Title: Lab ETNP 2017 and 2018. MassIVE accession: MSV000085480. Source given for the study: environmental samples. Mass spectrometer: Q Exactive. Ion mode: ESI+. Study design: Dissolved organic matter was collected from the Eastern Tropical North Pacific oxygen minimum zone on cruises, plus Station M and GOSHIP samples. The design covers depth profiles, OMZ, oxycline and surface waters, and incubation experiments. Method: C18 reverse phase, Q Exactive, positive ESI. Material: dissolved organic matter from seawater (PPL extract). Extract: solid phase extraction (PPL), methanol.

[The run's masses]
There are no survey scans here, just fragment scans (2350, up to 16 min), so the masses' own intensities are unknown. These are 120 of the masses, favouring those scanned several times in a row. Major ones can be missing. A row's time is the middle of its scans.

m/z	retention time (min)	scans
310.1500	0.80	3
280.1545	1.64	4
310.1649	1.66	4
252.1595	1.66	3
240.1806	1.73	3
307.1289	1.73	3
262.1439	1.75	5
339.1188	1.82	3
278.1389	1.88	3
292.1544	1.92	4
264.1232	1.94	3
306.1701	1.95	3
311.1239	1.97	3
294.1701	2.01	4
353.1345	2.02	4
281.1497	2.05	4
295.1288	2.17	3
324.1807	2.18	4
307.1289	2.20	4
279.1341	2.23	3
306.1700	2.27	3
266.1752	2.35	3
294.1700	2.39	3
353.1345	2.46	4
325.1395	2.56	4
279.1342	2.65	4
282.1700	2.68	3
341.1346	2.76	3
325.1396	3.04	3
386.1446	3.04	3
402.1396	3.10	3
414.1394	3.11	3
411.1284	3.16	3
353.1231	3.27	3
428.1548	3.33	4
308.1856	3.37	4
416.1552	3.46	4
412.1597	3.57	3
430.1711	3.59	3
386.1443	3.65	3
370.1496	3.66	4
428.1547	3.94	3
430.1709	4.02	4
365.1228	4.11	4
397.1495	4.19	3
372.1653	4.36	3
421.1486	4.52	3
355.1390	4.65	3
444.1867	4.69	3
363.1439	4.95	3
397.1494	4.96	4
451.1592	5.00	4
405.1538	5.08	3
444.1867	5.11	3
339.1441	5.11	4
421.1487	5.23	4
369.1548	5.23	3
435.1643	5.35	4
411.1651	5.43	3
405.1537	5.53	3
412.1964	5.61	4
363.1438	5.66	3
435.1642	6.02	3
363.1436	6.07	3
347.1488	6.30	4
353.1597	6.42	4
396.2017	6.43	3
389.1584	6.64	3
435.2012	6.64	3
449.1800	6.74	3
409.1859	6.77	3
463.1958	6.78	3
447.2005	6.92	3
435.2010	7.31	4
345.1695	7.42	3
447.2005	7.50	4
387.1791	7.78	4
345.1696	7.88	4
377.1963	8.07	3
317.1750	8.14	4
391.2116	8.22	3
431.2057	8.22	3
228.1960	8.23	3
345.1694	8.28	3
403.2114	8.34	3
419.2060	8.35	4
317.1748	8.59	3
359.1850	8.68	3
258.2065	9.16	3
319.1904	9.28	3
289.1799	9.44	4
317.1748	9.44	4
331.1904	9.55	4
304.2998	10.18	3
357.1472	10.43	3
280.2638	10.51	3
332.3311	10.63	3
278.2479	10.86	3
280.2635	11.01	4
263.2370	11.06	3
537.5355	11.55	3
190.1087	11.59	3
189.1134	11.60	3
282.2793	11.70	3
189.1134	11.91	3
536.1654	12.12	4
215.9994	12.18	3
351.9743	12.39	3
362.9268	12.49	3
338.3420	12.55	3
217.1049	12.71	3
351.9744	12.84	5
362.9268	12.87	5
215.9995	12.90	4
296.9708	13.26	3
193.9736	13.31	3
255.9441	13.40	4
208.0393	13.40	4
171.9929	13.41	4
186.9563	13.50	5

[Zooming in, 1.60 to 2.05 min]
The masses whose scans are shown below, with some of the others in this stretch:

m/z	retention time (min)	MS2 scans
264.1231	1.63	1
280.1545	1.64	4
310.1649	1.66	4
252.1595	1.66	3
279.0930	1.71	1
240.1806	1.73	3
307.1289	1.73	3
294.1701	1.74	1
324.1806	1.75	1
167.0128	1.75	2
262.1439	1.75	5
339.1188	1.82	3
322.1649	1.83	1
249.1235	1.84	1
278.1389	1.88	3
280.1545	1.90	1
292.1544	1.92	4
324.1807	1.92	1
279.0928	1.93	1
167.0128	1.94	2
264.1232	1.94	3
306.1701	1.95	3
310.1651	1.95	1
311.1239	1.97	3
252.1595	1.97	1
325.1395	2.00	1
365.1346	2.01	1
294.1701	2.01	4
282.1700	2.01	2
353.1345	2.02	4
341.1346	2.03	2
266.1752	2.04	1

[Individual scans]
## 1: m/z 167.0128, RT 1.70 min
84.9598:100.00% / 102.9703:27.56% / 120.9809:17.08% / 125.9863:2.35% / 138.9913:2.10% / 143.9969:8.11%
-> Reads as inorganic or metal-containing ion.

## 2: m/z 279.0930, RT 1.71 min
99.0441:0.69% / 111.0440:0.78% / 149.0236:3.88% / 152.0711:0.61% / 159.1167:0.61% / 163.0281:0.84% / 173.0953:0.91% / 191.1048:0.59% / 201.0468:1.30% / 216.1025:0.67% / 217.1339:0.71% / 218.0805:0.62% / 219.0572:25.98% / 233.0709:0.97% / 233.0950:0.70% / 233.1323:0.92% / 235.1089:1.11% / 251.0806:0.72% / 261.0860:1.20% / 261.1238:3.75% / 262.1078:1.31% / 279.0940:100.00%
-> Ion formula probably C18H16OP+.

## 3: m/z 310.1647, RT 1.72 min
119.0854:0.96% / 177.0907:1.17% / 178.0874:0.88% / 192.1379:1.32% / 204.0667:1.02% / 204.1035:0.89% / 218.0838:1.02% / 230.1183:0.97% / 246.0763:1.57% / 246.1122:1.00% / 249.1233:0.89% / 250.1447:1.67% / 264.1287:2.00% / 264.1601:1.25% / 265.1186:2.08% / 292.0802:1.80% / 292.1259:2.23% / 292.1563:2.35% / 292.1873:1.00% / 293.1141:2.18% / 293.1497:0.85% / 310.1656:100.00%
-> Ion formula probably C16H24NO5+. A better scan would help confirm this.

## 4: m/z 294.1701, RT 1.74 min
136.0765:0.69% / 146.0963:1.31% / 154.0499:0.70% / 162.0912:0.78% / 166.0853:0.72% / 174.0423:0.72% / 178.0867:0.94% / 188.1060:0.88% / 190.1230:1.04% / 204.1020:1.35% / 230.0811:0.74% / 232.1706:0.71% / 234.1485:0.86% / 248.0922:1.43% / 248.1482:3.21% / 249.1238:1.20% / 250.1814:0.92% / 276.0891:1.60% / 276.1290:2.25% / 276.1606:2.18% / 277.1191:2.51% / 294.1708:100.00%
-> Ion formula probably C16H24NO4+.

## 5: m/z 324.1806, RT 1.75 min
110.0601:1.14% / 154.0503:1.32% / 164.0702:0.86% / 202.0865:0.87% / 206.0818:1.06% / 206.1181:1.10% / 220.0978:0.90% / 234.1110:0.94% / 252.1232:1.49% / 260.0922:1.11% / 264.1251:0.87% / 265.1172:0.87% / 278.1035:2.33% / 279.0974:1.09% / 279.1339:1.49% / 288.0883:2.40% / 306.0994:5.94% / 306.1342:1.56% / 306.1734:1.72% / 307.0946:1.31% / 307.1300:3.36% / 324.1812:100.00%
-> Ion formula probably C17H26NO5+.

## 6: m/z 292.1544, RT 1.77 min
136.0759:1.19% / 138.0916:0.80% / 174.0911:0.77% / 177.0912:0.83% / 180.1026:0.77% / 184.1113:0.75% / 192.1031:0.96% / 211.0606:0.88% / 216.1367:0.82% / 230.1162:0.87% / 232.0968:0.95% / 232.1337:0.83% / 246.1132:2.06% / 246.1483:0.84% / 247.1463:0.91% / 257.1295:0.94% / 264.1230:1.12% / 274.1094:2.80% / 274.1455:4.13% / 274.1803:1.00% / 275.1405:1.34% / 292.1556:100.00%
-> Composition C16H22NO4+; not identified further.

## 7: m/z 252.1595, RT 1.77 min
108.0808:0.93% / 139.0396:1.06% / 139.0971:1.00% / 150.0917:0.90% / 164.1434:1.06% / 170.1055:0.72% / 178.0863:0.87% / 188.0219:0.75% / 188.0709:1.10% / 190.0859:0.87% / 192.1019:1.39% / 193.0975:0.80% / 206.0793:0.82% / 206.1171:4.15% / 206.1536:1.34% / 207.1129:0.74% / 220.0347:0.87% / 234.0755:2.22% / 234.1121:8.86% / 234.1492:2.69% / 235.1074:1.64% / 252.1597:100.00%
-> Composition C14H22NO3+; not identified further. A better scan would help confirm this.

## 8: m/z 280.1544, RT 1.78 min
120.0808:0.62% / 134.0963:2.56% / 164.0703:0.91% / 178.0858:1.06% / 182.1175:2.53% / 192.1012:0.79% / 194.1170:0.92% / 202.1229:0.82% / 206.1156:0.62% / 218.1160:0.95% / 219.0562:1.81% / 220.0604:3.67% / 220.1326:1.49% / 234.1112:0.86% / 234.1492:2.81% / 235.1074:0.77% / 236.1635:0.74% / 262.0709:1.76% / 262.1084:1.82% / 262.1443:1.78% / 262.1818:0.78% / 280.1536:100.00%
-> Ion formula probably C15H22NO4+.
Peak assignments:
  280.1536 C15H22NO4+ (precursor)
  262.1443 C15H20NO3+ (loss of H2O)
  234.1492 C14H20NO2+ (loss of CH2O2)
  220.1326 C13H18NO2+ (loss of C2H4O2)
  202.1229 C13H16NO+ (loss of C2H6O3)
  194.1170 C11H16NO2+ (loss of C4H6O2)
  192.1012 C11H14NO2+ (loss of C4H8O2)
  182.1175 C10H16NO2+ (loss of C5H6O2)
  178.0858 C10H12NO2+
  164.0703 C9H10NO2+
  134.0963 C9H12N+
  120.0808 C8H10N+

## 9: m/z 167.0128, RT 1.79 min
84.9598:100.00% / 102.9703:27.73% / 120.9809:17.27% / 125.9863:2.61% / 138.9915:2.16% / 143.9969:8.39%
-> Reads as inorganic or metal-containing ion.

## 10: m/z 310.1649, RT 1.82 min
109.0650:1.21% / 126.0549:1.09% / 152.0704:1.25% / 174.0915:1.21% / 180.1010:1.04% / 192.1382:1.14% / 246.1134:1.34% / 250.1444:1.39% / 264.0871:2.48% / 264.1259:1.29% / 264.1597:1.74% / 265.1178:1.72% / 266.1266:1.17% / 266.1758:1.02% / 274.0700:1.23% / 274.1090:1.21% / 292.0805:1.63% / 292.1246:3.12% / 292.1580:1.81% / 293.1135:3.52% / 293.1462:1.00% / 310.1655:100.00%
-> Ion formula probably C16H24NO5+. A better scan would help confirm this.

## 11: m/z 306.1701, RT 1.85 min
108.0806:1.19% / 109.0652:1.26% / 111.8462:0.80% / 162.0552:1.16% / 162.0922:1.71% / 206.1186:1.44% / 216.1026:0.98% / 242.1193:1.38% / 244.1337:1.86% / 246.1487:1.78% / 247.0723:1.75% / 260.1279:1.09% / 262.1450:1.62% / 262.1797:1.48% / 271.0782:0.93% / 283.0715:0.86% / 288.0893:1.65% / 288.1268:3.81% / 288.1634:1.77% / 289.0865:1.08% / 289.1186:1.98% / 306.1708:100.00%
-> Ion formula probably C17H24NO4+.
Peak assignments:
  306.1708 C17H24NO4+ (precursor)
  262.1797 C16H24NO2+ (loss of CO2)
  262.1450 C15H20NO3+ (loss of C2H4O)
  260.1279 C15H18NO3+ (loss of C2H6O)
  246.1487 C15H20NO2+ (loss of C2H4O2)
  244.1337 C15H18NO2+ (loss of C2H6O2)
  216.1026 C13H14NO2+ (loss of C4H10O2)
  206.1186 C12H16NO2+
  162.0922 C10H12NO+
  162.0552 C9H8NO2+
  109.0652 C7H9O+
  108.0806 C7H10N+

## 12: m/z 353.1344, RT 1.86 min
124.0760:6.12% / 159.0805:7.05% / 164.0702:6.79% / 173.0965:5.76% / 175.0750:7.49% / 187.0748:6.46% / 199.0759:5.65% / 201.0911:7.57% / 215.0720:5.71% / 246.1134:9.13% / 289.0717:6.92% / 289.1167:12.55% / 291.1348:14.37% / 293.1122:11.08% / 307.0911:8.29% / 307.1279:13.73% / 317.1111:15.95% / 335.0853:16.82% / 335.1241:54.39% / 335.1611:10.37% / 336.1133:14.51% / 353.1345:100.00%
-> Ion formula probably C16H21N2O7+.
Peak assignments:
  353.1345 C16H21N2O7+ (precursor)
  335.1241 C16H19N2O6+ (loss of H2O)
  291.1348 C15H19N2O4+ (loss of CH2O3)
  289.1167 C12H19NO7+•
  289.0717 C15H13O6+
  246.1134 C14H16NO3+
  201.0911 C13H13O2+
  199.0759 C13H11O2+
  187.0748 C12H11O2+
  175.0750 C11H11O2+
  173.0965 C12H13O+
  164.0702 C9H10NO2+
  159.0805 C11H11O+
  124.0760 C7H10NO+

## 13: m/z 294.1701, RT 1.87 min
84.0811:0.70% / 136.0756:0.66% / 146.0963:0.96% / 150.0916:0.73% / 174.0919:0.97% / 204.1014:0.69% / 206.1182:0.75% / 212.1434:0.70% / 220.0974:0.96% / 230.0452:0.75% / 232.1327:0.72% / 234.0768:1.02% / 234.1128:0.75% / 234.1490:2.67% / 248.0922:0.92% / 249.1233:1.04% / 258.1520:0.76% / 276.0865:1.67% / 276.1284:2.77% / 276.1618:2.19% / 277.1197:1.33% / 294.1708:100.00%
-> Ion formula probably C16H24NO4+.

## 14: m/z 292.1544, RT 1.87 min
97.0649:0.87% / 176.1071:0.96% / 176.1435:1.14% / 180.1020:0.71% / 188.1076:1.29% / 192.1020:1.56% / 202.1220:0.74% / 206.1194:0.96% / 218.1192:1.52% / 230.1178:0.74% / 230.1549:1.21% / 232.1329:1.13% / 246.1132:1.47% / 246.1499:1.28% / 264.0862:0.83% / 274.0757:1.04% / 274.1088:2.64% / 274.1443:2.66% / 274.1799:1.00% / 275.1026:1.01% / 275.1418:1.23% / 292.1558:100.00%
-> Ion C16H22NO4+, likely [M+H]+ of C16H21NO4; structure open.
Peak assignments:
  292.1558 C16H22NO4+ (precursor)
  274.1443 C16H20NO3+ (loss of H2O)
  246.1499 C15H20NO2+ (loss of CH2O2)
  246.1132 C14H16NO3+ (loss of C2H6O)
  232.1329 C14H18NO2+ (loss of C2H4O2)
  230.1549 C15H20NO+ (loss of CH2O3)
  230.1178 C14H16NO2+ (loss of C2H6O2)
  202.1220 C13H16NO+ (loss of C3H6O3)
  192.1020 C11H14NO2+
  188.1076 C12H14NO+
  180.1020 C10H14NO2+
  176.1435 C12H18N+
  176.1071 C11H14NO+
  97.0649 C6H9O+

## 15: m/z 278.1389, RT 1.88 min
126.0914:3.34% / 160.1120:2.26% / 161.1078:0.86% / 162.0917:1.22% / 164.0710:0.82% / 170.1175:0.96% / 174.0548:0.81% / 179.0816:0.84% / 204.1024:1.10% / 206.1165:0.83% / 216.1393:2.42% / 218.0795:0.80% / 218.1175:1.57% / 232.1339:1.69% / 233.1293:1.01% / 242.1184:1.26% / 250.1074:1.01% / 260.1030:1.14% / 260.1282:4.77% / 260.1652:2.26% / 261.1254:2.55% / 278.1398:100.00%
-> Ion C15H20NO4+, likely [M+H]+ of C15H19NO4; structure open.
Peak assignments:
  278.1398 C15H20NO4+ (precursor)
  260.1282 C15H18NO3+ (loss of H2O)
  250.1074 C13H16NO4+ (loss of C2H4)
  242.1184 C15H16NO2+ (loss of 2 H2O)
  232.1339 C14H18NO2+ (loss of CH2O2)
  218.1175 C13H16NO2+ (loss of C2H4O2)
  216.1393 C14H18NO+ (loss of CH2O3)
  204.1024 C12H14NO2+ (loss of C3H6O2)
  174.0548 C10H8NO2+
  170.1175 C9H16NO2+
  164.0710 C9H10NO2+
  162.0917 C10H12NO+
  160.1120 C11H14N+
  126.0914 C7H12NO+

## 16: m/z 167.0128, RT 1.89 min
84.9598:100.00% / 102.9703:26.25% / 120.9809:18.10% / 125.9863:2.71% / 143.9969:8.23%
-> Reads as inorganic or metal-containing ion.

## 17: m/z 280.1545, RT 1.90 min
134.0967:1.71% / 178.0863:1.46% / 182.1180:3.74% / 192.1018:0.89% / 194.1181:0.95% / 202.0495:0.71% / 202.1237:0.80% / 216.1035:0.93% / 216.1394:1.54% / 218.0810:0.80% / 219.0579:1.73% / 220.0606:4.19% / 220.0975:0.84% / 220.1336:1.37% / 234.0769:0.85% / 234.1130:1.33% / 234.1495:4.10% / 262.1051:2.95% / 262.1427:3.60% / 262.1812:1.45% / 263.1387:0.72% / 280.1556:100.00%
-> Composition C15H22NO4+; not identified further.
Peak assignments:
  280.1556 C15H22NO4+ (precursor)
  234.1495 C14H20NO2+ (loss of CH2O2)
  234.1130 C13H16NO3+ (loss of C2H6O)
  220.1336 C13H18NO2+ (loss of C2H4O2)
  220.0975 C12H14NO3+ (loss of C3H8O)
  218.0810 C12H12NO3+
  216.1394 C14H18NO+ (loss of CH2O2 + H2O)
  202.1237 C13H16NO+ (loss of C2H6O3)
  194.1181 C11H16NO2+ (loss of C4H6O2)
  192.1018 C11H14NO2+ (loss of C4H8O2)
  182.1180 C10H16NO2+ (loss of C5H6O2)
  178.0863 C10H12NO2+
  134.0967 C9H12N+

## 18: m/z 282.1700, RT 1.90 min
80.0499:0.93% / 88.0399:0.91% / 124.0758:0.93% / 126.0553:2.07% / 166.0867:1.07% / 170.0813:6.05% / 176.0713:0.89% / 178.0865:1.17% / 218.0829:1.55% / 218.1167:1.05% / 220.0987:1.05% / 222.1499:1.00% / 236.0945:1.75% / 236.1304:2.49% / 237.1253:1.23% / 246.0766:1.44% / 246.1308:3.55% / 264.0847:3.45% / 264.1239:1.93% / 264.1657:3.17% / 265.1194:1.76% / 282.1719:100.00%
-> Composition C15H24NO4+; not identified further. A better scan would help confirm this.

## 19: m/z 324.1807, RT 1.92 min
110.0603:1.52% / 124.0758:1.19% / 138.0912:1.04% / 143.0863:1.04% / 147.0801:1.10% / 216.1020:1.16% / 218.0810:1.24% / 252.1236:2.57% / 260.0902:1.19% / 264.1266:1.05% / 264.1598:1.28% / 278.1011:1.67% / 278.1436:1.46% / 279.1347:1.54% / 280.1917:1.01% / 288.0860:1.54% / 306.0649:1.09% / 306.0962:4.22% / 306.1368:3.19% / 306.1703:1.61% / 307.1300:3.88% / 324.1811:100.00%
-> Ion formula probably C17H26NO5+. A better scan would help confirm this.

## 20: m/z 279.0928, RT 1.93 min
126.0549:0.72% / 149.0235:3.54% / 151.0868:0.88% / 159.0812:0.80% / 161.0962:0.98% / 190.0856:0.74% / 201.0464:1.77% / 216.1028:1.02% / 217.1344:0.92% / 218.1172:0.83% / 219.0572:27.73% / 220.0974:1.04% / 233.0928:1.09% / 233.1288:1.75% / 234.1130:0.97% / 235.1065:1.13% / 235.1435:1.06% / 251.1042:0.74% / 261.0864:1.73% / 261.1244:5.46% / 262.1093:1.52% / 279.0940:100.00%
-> Ion formula probably C18H16OP+.

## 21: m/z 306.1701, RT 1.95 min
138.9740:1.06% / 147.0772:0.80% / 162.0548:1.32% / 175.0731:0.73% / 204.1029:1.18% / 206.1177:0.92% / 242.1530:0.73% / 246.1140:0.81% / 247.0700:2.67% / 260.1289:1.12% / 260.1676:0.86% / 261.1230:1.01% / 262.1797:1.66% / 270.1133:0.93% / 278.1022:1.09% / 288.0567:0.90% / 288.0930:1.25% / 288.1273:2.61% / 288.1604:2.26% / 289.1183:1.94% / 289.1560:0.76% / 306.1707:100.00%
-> Ion formula probably C17H24NO4+.

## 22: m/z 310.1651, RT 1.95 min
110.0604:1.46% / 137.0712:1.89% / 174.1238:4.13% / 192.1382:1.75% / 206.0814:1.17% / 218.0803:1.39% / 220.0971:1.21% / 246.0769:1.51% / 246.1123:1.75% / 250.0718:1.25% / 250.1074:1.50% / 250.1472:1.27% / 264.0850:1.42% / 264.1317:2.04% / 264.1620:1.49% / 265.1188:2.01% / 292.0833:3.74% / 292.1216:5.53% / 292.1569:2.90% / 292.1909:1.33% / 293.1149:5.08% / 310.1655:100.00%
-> Ion formula probably C16H24NO5+.

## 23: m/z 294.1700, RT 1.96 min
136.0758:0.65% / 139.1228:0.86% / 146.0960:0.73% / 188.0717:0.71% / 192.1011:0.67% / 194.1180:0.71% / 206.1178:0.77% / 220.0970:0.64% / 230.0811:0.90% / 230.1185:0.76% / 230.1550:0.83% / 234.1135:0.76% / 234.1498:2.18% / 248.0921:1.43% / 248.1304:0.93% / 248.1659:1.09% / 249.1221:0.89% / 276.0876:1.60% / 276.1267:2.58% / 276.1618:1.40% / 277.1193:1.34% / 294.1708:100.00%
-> Composition C16H24NO4+; not identified further. A better scan would help confirm this.

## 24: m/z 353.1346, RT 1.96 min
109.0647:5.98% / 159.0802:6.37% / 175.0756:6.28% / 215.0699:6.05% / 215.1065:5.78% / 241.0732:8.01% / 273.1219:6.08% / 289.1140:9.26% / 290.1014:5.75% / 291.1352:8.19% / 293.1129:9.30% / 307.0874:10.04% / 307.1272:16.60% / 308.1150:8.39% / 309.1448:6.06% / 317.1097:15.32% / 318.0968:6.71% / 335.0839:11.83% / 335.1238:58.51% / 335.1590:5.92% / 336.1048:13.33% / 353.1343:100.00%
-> Ion formula probably C16H21N2O7+.
Peak assignments:
  353.1343 C16H21N2O7+ (precursor)
  335.1238 C16H19N2O6+ (loss of H2O)
  318.0968 C16H16NO6+ (loss of H2O + NH3)
  309.1448 C15H21N2O5+ (loss of CO2)
  293.1129 C14H17N2O5+ (loss of C2H4O2)
  291.1352 C15H19N2O4+ (loss of CH2O3)
  273.1219 C12H19NO6+•
  241.0732 C14H11NO3+•
  215.1065 C14H15O2+
  215.0699 C13H11O3+
  175.0756 C11H11O2+
  159.0802 C11H11O+
  109.0647 C7H9O+

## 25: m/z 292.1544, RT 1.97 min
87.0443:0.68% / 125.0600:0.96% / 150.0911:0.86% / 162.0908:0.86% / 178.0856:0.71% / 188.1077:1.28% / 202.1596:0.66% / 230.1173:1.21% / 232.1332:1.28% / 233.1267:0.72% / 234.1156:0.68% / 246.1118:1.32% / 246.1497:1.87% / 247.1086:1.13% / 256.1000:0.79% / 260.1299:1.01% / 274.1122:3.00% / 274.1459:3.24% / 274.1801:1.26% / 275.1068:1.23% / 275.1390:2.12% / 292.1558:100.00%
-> Ion C16H22NO4+, likely [M+H]+ of C16H21NO4; structure open.

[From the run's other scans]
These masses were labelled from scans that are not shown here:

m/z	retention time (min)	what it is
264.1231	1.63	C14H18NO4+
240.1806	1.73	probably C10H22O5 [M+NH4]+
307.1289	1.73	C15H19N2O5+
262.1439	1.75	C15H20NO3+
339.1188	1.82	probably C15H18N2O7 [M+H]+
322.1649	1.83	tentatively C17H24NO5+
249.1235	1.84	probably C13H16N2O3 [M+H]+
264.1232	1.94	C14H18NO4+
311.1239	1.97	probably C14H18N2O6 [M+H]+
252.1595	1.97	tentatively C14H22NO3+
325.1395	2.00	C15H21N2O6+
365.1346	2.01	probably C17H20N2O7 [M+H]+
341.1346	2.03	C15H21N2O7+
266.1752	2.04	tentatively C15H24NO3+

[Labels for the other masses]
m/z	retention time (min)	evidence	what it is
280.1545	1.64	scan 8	tentatively C15H22NO4+
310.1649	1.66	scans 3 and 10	tentatively C16H24NO5+
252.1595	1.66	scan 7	probably C14H22NO3+
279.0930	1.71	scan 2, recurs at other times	tentatively C18H16OP+ (perhaps background, or a peak's tail)
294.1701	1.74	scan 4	tentatively C16H24NO4+
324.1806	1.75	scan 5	tentatively C17H26NO5+
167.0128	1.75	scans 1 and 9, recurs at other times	probably an inorganic or metal-containing ion (perhaps background, or a peak's tail)
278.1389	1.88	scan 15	probably C15H19NO4 [M+H]+
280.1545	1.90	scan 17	C15H22NO4+
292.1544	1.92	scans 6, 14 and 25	probably C16H21NO4 [M+H]+
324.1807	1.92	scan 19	tentatively C17H26NO5+
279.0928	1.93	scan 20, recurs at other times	tentatively C18H16OP+ (perhaps background, or a peak's tail)
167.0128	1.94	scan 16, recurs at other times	probably an inorganic or metal-containing ion (perhaps background, or a peak's tail)
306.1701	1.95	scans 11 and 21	tentatively C17H24NO4+
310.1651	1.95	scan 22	tentatively C16H24NO5+
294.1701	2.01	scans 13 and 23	tentatively C16H24NO4+
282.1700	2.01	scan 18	probably C15H24NO4+
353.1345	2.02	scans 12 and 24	tentatively C16H21N2O7+